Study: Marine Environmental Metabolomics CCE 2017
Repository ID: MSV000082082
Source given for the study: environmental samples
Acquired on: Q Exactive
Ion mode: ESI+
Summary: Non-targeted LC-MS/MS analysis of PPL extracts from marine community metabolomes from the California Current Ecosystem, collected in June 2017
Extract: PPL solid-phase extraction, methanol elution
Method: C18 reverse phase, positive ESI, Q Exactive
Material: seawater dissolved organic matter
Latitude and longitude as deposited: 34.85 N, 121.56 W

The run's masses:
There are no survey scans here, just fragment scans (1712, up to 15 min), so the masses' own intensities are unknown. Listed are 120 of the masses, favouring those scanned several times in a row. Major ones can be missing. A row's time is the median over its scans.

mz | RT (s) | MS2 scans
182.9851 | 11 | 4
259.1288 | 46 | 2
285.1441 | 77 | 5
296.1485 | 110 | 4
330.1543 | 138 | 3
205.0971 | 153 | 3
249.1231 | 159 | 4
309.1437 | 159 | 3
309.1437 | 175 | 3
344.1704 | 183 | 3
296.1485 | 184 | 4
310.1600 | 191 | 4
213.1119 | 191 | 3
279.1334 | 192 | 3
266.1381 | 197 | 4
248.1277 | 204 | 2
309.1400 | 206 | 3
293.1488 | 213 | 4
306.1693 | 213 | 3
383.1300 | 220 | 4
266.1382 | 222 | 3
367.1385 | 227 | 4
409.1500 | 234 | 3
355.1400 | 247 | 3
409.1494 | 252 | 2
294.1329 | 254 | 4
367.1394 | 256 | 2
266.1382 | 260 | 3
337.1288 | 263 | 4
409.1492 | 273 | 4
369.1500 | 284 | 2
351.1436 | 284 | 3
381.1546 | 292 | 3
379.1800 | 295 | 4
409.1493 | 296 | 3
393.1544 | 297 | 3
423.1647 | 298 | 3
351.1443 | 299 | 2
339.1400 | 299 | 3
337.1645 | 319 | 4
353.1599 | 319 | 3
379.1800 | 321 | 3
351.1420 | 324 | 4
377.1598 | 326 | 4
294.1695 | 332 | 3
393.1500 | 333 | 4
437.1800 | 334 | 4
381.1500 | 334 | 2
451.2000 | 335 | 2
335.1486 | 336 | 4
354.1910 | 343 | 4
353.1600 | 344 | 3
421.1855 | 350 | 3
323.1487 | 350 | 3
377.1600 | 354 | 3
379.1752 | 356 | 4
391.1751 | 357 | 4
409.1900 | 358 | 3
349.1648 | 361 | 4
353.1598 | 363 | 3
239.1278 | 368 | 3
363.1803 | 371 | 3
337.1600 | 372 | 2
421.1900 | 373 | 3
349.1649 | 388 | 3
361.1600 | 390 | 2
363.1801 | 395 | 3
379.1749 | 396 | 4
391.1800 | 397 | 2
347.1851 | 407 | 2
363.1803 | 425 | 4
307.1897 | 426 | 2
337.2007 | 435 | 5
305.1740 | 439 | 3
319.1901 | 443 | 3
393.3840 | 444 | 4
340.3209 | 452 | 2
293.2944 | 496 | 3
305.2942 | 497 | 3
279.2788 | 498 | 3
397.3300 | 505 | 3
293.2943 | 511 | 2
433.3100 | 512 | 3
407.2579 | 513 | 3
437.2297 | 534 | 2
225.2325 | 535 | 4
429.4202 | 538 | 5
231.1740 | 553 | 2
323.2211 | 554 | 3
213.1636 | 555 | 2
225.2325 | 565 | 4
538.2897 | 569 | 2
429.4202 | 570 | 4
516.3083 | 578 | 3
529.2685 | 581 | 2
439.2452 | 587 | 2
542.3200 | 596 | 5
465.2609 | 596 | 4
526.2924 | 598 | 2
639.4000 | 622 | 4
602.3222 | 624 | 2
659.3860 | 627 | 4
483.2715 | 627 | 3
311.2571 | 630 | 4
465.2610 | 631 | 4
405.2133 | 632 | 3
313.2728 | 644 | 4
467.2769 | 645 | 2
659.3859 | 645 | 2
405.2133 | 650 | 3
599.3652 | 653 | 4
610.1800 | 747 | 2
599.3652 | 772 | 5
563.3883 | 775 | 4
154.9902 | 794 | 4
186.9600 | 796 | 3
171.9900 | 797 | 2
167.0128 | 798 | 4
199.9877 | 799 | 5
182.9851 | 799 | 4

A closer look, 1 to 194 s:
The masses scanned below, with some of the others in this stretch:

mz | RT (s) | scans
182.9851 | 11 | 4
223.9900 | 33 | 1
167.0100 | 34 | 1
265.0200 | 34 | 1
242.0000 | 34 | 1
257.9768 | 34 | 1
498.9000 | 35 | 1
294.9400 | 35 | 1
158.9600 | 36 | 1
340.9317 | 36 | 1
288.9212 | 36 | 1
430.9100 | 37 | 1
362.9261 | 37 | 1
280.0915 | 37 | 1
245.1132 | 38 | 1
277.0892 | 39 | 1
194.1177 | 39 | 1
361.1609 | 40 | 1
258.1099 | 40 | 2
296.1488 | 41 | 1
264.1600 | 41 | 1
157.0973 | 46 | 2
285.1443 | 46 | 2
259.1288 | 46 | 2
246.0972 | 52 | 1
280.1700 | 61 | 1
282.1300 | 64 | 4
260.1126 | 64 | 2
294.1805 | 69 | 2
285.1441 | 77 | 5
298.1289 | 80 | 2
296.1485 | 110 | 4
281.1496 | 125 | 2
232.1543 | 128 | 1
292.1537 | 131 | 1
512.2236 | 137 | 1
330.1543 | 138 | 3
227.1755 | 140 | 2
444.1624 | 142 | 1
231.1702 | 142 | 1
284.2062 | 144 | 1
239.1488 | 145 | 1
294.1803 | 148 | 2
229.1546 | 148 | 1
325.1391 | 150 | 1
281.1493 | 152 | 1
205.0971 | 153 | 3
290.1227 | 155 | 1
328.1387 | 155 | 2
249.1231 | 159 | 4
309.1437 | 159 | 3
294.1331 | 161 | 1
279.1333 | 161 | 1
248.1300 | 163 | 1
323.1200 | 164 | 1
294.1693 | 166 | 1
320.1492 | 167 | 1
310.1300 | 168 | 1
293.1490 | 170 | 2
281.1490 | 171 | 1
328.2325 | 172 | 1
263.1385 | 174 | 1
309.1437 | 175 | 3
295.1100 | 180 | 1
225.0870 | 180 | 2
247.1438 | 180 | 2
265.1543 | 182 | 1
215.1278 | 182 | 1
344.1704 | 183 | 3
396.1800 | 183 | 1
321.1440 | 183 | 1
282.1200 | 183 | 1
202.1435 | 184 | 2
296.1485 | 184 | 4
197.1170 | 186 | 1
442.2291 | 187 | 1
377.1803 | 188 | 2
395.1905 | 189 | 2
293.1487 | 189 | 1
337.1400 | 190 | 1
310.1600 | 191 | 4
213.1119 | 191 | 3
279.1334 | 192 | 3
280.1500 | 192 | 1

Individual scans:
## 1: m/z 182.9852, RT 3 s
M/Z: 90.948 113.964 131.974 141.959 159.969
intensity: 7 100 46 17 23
Reads as inorganic or metal-containing ion.

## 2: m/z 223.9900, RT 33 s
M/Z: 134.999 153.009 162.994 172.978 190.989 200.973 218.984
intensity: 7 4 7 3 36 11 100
Reads as metal adduct ion.

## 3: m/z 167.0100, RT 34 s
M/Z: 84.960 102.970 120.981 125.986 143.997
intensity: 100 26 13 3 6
Reads as calcium adduct ion (CaC3H8N2O2Na+).

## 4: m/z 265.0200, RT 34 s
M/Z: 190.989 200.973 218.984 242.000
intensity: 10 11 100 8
Reads as inorganic or metal-containing ion.

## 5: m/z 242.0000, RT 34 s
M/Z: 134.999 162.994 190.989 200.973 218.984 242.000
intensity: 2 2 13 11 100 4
Reads as inorganic or metal-containing ion.

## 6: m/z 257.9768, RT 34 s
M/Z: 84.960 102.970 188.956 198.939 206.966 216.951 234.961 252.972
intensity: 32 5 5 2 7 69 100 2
Reads as inorganic or metal-containing ion.

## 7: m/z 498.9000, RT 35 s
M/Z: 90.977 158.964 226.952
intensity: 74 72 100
Reads as salt cluster ion.

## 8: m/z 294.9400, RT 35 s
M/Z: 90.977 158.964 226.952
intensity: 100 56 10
Reads as salt cluster ion.

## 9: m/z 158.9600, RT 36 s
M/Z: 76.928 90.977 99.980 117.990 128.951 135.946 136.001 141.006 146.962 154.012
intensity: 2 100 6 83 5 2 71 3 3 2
Reads as inorganic or metal-containing ion. A better scan would help confirm this.

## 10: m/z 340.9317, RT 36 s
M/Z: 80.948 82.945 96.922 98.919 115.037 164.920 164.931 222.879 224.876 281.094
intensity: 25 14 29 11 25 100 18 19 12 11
Reads as inorganic or metal-containing ion.

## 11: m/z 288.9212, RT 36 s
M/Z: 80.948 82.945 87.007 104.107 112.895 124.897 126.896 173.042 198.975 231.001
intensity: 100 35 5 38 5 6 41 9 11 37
Reads as inorganic or metal-containing ion. A better scan would help confirm this.

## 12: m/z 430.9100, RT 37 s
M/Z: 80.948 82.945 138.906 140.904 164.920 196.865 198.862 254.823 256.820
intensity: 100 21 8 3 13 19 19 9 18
Reads as salt cluster ion.

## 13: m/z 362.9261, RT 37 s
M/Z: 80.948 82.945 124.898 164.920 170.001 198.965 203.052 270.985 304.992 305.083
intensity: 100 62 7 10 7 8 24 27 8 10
Reads as salt cluster ion.

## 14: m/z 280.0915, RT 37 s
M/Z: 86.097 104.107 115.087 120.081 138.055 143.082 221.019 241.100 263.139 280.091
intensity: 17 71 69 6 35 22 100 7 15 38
Likely Glycero-3-phosphocholine, C[N+](C)(C)CCOP(=O)([O-])OCC(O)CO (C8H20NO6P, [M+Na]+). Class: Glycerophospholipids. This ion alone may not settle the call.
Peak formulas, by exact mass:
86.097 C5H12N+ (C3H8NaO6P lost)
104.107 C5H14NO+ choline
120.081 C8H10N+
138.055 C7H8NO2+
221.019 C5H11NaO6P+ (C3H9N lost)
280.091 C8H20NNaO6P+ precursor

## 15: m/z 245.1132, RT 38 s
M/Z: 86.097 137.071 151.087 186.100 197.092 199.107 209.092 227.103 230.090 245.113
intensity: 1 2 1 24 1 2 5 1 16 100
Likely Palythine, COC1=C(NCC(=O)O)CC(O)(CO)CC1=N (C10H16N2O5, [M+H]+). Class: Carboxylic acids and derivatives.
Peak formulas, by exact mass:
86.097 C5H12N+ (C5H5NO5 lost)
137.071 C7H9N2O+ (C3H8O4 lost)
151.087 C8H11N2O+ (C2H6O4 lost)
197.092 C9H13N2O3+ (CH4O2 lost)
199.107 C9H15N2O3+ (CH2O2 lost)
209.092 C10H13N2O3+ (2 H2O lost)
227.103 C10H15N2O4+ (H2O lost)
230.090 C9H14N2O5+•
245.113 C10H17N2O5+ precursor
Ranked candidates for C10H16N2O5 [M+H]+:
Palythine, COC1=C(NCC(=O)O)CC(O)(CO)CC1=N, p=79%
other, p=21%

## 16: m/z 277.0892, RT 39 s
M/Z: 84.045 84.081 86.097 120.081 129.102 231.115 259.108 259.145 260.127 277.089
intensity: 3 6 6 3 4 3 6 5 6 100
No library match. No formula scored well. Small ions: 129.102 C6H13N2O+, 86.097 C5H12N+, 84.081 C5H10N+, 84.045 C4H6NO+.

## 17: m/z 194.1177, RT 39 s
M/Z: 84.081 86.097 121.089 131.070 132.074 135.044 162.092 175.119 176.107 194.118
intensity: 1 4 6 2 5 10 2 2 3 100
Likely formula C11H15NO2 ([M+H]+, ion C11H16NO2+).
Peak formulas, by exact mass:
84.081 C5H10N+ (C6H6O2 lost)
86.097 C5H12N+ (C6H4O2 lost)
121.089 C8H11N+•
135.044 C8H7O2+ (C3H9N lost)
162.092 C10H12NO+ (CH4O lost)
176.107 C11H14NO+ (H2O lost)
194.118 C11H16NO2+ precursor
Ranked candidates for C11H15NO2 [M+H]+:
1,3-Benzodioxolylbutanamine, CCC(N)Cc1ccc2c(c1)OCO2, p=12%
2-phenyl-2-(propylamino)acetic acid, CCCNC(C(=O)O)c1ccccc1, p=3%
other, p=85%

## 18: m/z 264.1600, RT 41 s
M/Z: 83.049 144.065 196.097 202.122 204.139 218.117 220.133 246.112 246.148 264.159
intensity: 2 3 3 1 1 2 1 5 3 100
Ion formula probably C15H22NO3+. A better scan would help confirm this.
Peak formulas, by exact mass:
83.049 C5H7O+ (C10H15NO2 lost)
144.065 C6H10NO3+ (C9H12 lost)
196.097 C10H14NO3+ (C5H8 lost)
202.122 C13H16NO+ (C2H6O2 lost)
204.139 C13H18NO+ (C2H4O2 lost)
218.117 C13H16NO2+ (C2H6O lost)
220.133 C13H18NO2+ (C2H4O lost)
264.159 C15H22NO3+ precursor

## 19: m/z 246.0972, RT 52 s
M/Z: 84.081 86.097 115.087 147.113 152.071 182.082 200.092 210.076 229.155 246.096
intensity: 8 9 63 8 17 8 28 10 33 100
Ion formula probably C10H16NO6+. A better scan would help confirm this.

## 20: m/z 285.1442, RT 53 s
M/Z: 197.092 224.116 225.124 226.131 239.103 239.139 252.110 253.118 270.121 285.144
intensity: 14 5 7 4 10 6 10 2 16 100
Likely Palythene, CC=CNC1=C(OC)C(=NCC(=O)O)CC(O)(CO)C1 (C13H20N2O5, [M+H]+). Class: Carboxylic acids and derivatives.
Peak formulas, by exact mass:
197.092 C9H13N2O3+ (C4H8O2 lost)
224.116 C11H16N2O3+•
225.124 C11H17N2O3+ (C2H4O2 lost)
226.131 C11H18N2O3+•
239.103 C11H15N2O4+ (C2H6O lost)
239.139 C12H19N2O3+ (CH2O2 lost)
252.110 C12H16N2O4+•
253.118 C12H17N2O4+ (CH4O lost)
270.121 C12H18N2O5+•
285.144 C13H21N2O5+ precursor
Ranked candidates for C13H20N2O5 [M+H]+:
Palythene, CC=CNC1=C(OC)C(=NCC(=O)O)CC(O)(CO)C1, p=76%
other, p=24%

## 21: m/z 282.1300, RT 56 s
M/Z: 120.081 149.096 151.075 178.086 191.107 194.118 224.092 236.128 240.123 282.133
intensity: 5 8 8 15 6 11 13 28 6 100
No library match. No formula scored well. Small ions: 120.081 C8H10N+.

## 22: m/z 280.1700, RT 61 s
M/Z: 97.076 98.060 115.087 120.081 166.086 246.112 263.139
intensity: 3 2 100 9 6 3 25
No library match. No formula scored well. Small ions: 120.081 C8H10N+, 115.087 C5H11N2O+.

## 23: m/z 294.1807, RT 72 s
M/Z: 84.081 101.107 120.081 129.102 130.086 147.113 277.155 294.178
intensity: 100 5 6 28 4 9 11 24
Tentatively Lysylphenylalanine, NCCCCC(N)C(=O)NC(Cc1ccccc1)C(=O)O or a related isomer (C15H23N3O3, [M+H]+).
Peak formulas, by exact mass:
84.081 C5H10N+
101.107 C5H13N2+ (C10H11NO3 lost)
120.081 C8H10N+ (C7H14N2O3 lost)
129.102 C6H13N2O+ (C9H11NO2 lost)
130.086 C6H12NO2+ (C9H12N2O lost)
147.113 C6H15N2O2+ (C9H9NO lost)
277.155 C15H21N2O3+ (NH3 lost)

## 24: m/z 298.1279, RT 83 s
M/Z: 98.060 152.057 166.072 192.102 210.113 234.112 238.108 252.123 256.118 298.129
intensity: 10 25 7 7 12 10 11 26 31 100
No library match. No formula scored well. Precursor loses C2H2O to 256.118, CH2O2 to 252.123, C2H4O2 to 238.108, CH2O2 + H2O to 234.112. Small ions: 166.072 C6H8N5O+, 98.060 C5H8NO+.

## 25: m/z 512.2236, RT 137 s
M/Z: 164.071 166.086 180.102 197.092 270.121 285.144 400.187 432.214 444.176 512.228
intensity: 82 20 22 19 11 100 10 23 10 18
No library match. Tentative formulas, best first: C23H34N3O10+, score 0.26.

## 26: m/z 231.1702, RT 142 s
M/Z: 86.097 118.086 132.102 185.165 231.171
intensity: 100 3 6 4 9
Tentatively H-Ile-Val-OH, CCC(C)C(N)C(=O)NC(C(=O)O)C(C)C or a related isomer (C11H22N2O3, [M+H]+). Class: Carboxylic acids and derivatives.
Peak formulas, by exact mass:
86.097 C5H12N+ (C6H11NO3 lost)
132.102 C6H14NO2+ (C5H9NO lost)
185.165 C10H21N2O+ (CH2O2 lost)
231.171 C11H23N2O3+ precursor

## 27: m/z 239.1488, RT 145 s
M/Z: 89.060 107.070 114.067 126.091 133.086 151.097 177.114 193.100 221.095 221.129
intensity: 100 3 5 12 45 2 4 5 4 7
Likely formula C10H22O6 ([M+H]+, ion C10H23O6+). Class: Organooxygen compounds. A better scan would help confirm this.
Peak formulas, by exact mass:
89.060 C4H9O2+ (C6H14O4 lost)

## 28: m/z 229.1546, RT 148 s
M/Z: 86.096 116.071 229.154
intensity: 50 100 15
[M+H]+ of C11H20N2O3; probably H-Ile-Pro-OH, CCC(C)C(N)C(=O)N1CCCC1C(=O)O or a near isomer. Class: Carboxylic acids and derivatives.
Peak formulas, by exact mass:
86.096 C5H12N+ (C6H9NO3 lost)
116.071 C5H10NO2+ (C6H11NO lost)
229.154 C11H21N2O3+ precursor
Ranked candidates for C11H20N2O3 [M+H]+:
H-Ile-Pro-OH, CCC(C)C(N)C(=O)N1CCCC1C(=O)O, p=42%
Leucylproline, CC(C)CC(N)C(=O)N1CCCC1C(=O)O, p=16%
other, p=42%

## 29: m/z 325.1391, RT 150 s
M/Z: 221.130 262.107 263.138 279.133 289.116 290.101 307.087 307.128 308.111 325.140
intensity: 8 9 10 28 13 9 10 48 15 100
Composition C15H21N2O6+; not identified further.
Peak formulas, by exact mass:
262.107 C14H16NO4+ (CH5NO2 lost)
263.138 C14H19N2O3+ (CH2O3 lost)
279.133 C14H19N2O4+ (CH2O2 lost)
325.140 C15H21N2O6+ precursor

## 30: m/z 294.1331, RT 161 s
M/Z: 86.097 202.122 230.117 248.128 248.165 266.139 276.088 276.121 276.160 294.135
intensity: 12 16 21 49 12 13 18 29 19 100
Ion formula probably C15H20NO5+.
Peak formulas, by exact mass:
86.097 C5H12N+
202.122 C13H16NO+ (C2H4O4 lost)
230.117 C14H16NO2+ (CH2O2 + H2O lost)
248.128 C14H18NO3+ (CH2O2 lost)
266.139 C14H20NO4+ (CO lost)
294.135 C15H20NO5+ precursor

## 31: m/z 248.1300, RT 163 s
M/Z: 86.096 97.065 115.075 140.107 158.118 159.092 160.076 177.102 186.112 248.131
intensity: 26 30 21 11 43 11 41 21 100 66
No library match. No formula scored well. Small ions: 158.118 C8H16NO2+, 140.107 C8H14NO+, 115.075 C6H11O2+, 97.065 C6H9O+, 86.096 C5H12N+.

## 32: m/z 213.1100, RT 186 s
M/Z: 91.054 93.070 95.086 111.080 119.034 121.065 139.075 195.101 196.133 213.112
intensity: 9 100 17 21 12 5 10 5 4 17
Likely formula C11H16O4 ([M+H]+, ion C11H17O4+).
Peak formulas, by exact mass:
91.054 C7H7+ (C4H10O4 lost)
93.070 C7H9+ (C4H8O4 lost)
95.086 C7H11+ (C4H6O4 lost)
111.080 C7H11O+ (C4H6O3 lost)
119.034 C4H7O4+ (C7H10 lost)
121.065 C8H9O+ (C3H8O3 lost)
139.075 C8H11O2+ (C3H6O2 lost)
195.101 C11H15O3+ (H2O lost)
213.112 C11H17O4+ precursor

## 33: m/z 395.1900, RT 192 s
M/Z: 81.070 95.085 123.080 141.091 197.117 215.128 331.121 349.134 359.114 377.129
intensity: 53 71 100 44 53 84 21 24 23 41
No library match. No formula scored well. Precursor loses C6H12O6 to 215.128. Small ions: 141.091 C8H13O2+, 123.080 C8H11O+, 95.085 C7H11+, 81.070 C6H9+.

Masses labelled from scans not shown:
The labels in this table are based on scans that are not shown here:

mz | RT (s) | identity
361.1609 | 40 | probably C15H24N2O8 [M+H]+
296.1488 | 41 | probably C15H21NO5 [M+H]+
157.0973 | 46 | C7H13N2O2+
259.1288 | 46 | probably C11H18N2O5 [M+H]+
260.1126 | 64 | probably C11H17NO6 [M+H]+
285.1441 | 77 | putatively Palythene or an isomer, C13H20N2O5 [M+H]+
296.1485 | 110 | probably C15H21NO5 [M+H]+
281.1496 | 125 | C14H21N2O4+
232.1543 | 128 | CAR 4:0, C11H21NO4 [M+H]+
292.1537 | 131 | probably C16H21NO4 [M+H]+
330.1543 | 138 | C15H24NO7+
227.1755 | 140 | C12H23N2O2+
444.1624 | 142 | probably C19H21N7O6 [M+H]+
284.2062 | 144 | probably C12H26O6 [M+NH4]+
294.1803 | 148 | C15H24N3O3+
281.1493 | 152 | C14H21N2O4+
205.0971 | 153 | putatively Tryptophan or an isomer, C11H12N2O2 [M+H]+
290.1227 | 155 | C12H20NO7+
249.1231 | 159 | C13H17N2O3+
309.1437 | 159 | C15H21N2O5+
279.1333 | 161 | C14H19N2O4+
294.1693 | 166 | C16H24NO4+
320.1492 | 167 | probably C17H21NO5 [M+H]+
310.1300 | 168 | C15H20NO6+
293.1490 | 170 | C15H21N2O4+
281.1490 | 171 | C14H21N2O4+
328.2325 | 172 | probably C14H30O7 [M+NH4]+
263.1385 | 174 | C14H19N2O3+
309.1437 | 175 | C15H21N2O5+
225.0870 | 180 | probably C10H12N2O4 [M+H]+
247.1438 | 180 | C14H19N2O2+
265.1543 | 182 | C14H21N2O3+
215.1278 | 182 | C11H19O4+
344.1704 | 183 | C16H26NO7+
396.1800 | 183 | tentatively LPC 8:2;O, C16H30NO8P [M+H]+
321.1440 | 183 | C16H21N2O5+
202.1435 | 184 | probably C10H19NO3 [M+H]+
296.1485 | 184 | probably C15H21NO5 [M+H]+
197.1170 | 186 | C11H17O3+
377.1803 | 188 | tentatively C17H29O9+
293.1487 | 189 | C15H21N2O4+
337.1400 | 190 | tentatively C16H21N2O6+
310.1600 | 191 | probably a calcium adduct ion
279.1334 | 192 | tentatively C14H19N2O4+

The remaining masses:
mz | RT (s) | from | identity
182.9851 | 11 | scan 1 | probably an inorganic or metal-containing ion
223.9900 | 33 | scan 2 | probably a metal adduct ion
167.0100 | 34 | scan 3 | probably a calcium adduct ion
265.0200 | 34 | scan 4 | probably an inorganic or metal-containing ion
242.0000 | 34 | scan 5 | probably an inorganic or metal-containing ion
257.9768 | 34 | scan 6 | probably an inorganic or metal-containing ion
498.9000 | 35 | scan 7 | probably a salt cluster ion
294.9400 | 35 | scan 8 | probably a salt cluster ion
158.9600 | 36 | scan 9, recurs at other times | probably an inorganic or metal-containing ion (perhaps background, or a peak's tail)
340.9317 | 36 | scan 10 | probably an inorganic or metal-containing ion
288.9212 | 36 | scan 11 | probably an inorganic or metal-containing ion
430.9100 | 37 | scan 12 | probably a salt cluster ion
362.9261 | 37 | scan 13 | probably a salt cluster ion
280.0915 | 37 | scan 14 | likely Glycero-3-phosphocholine, C8H20NO6P [M+Na]+
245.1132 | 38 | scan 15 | likely Palythine, C10H16N2O5 [M+H]+
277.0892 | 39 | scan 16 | no label
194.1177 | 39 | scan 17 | probably C11H15NO2 [M+H]+
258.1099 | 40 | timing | probably [M+H]+ of the molecule that gives 280.0915 (likely Glycero-3-phosphocholine)
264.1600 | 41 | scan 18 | tentatively C15H22NO3+
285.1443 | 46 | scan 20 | likely Palythene, C13H20N2O5 [M+H]+
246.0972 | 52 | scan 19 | tentatively C10H16NO6+
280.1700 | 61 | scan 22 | no label
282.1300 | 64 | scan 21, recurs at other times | no label (perhaps background, or a peak's tail)
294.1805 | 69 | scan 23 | tentatively Lysylphenylalanine or an isomer, C15H23N3O3 [M+H]+
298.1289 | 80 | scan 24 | no label
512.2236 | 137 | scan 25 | no label
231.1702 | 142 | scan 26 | tentatively H-Ile-Val-OH or an isomer, C11H22N2O3 [M+H]+
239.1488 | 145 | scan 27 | probably C10H22O6 [M+H]+
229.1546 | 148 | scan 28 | likely H-Ile-Pro-OH or an isomer, C11H20N2O3 [M+H]+
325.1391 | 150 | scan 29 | C15H21N2O6+
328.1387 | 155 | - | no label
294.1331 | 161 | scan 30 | tentatively C15H20NO5+
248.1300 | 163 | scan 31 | no label
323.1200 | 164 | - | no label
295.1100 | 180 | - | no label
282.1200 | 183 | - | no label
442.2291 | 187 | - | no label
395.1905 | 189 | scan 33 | no label
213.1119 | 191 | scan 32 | probably C11H16O4 [M+H]+
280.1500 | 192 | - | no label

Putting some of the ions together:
- At 37 s, 2 masses probably come from one molecule, likely Glycero-3-phosphocholine (C8H20NO6P): 280.0915 [M+Na]+ and 258.1099 [M+H]+.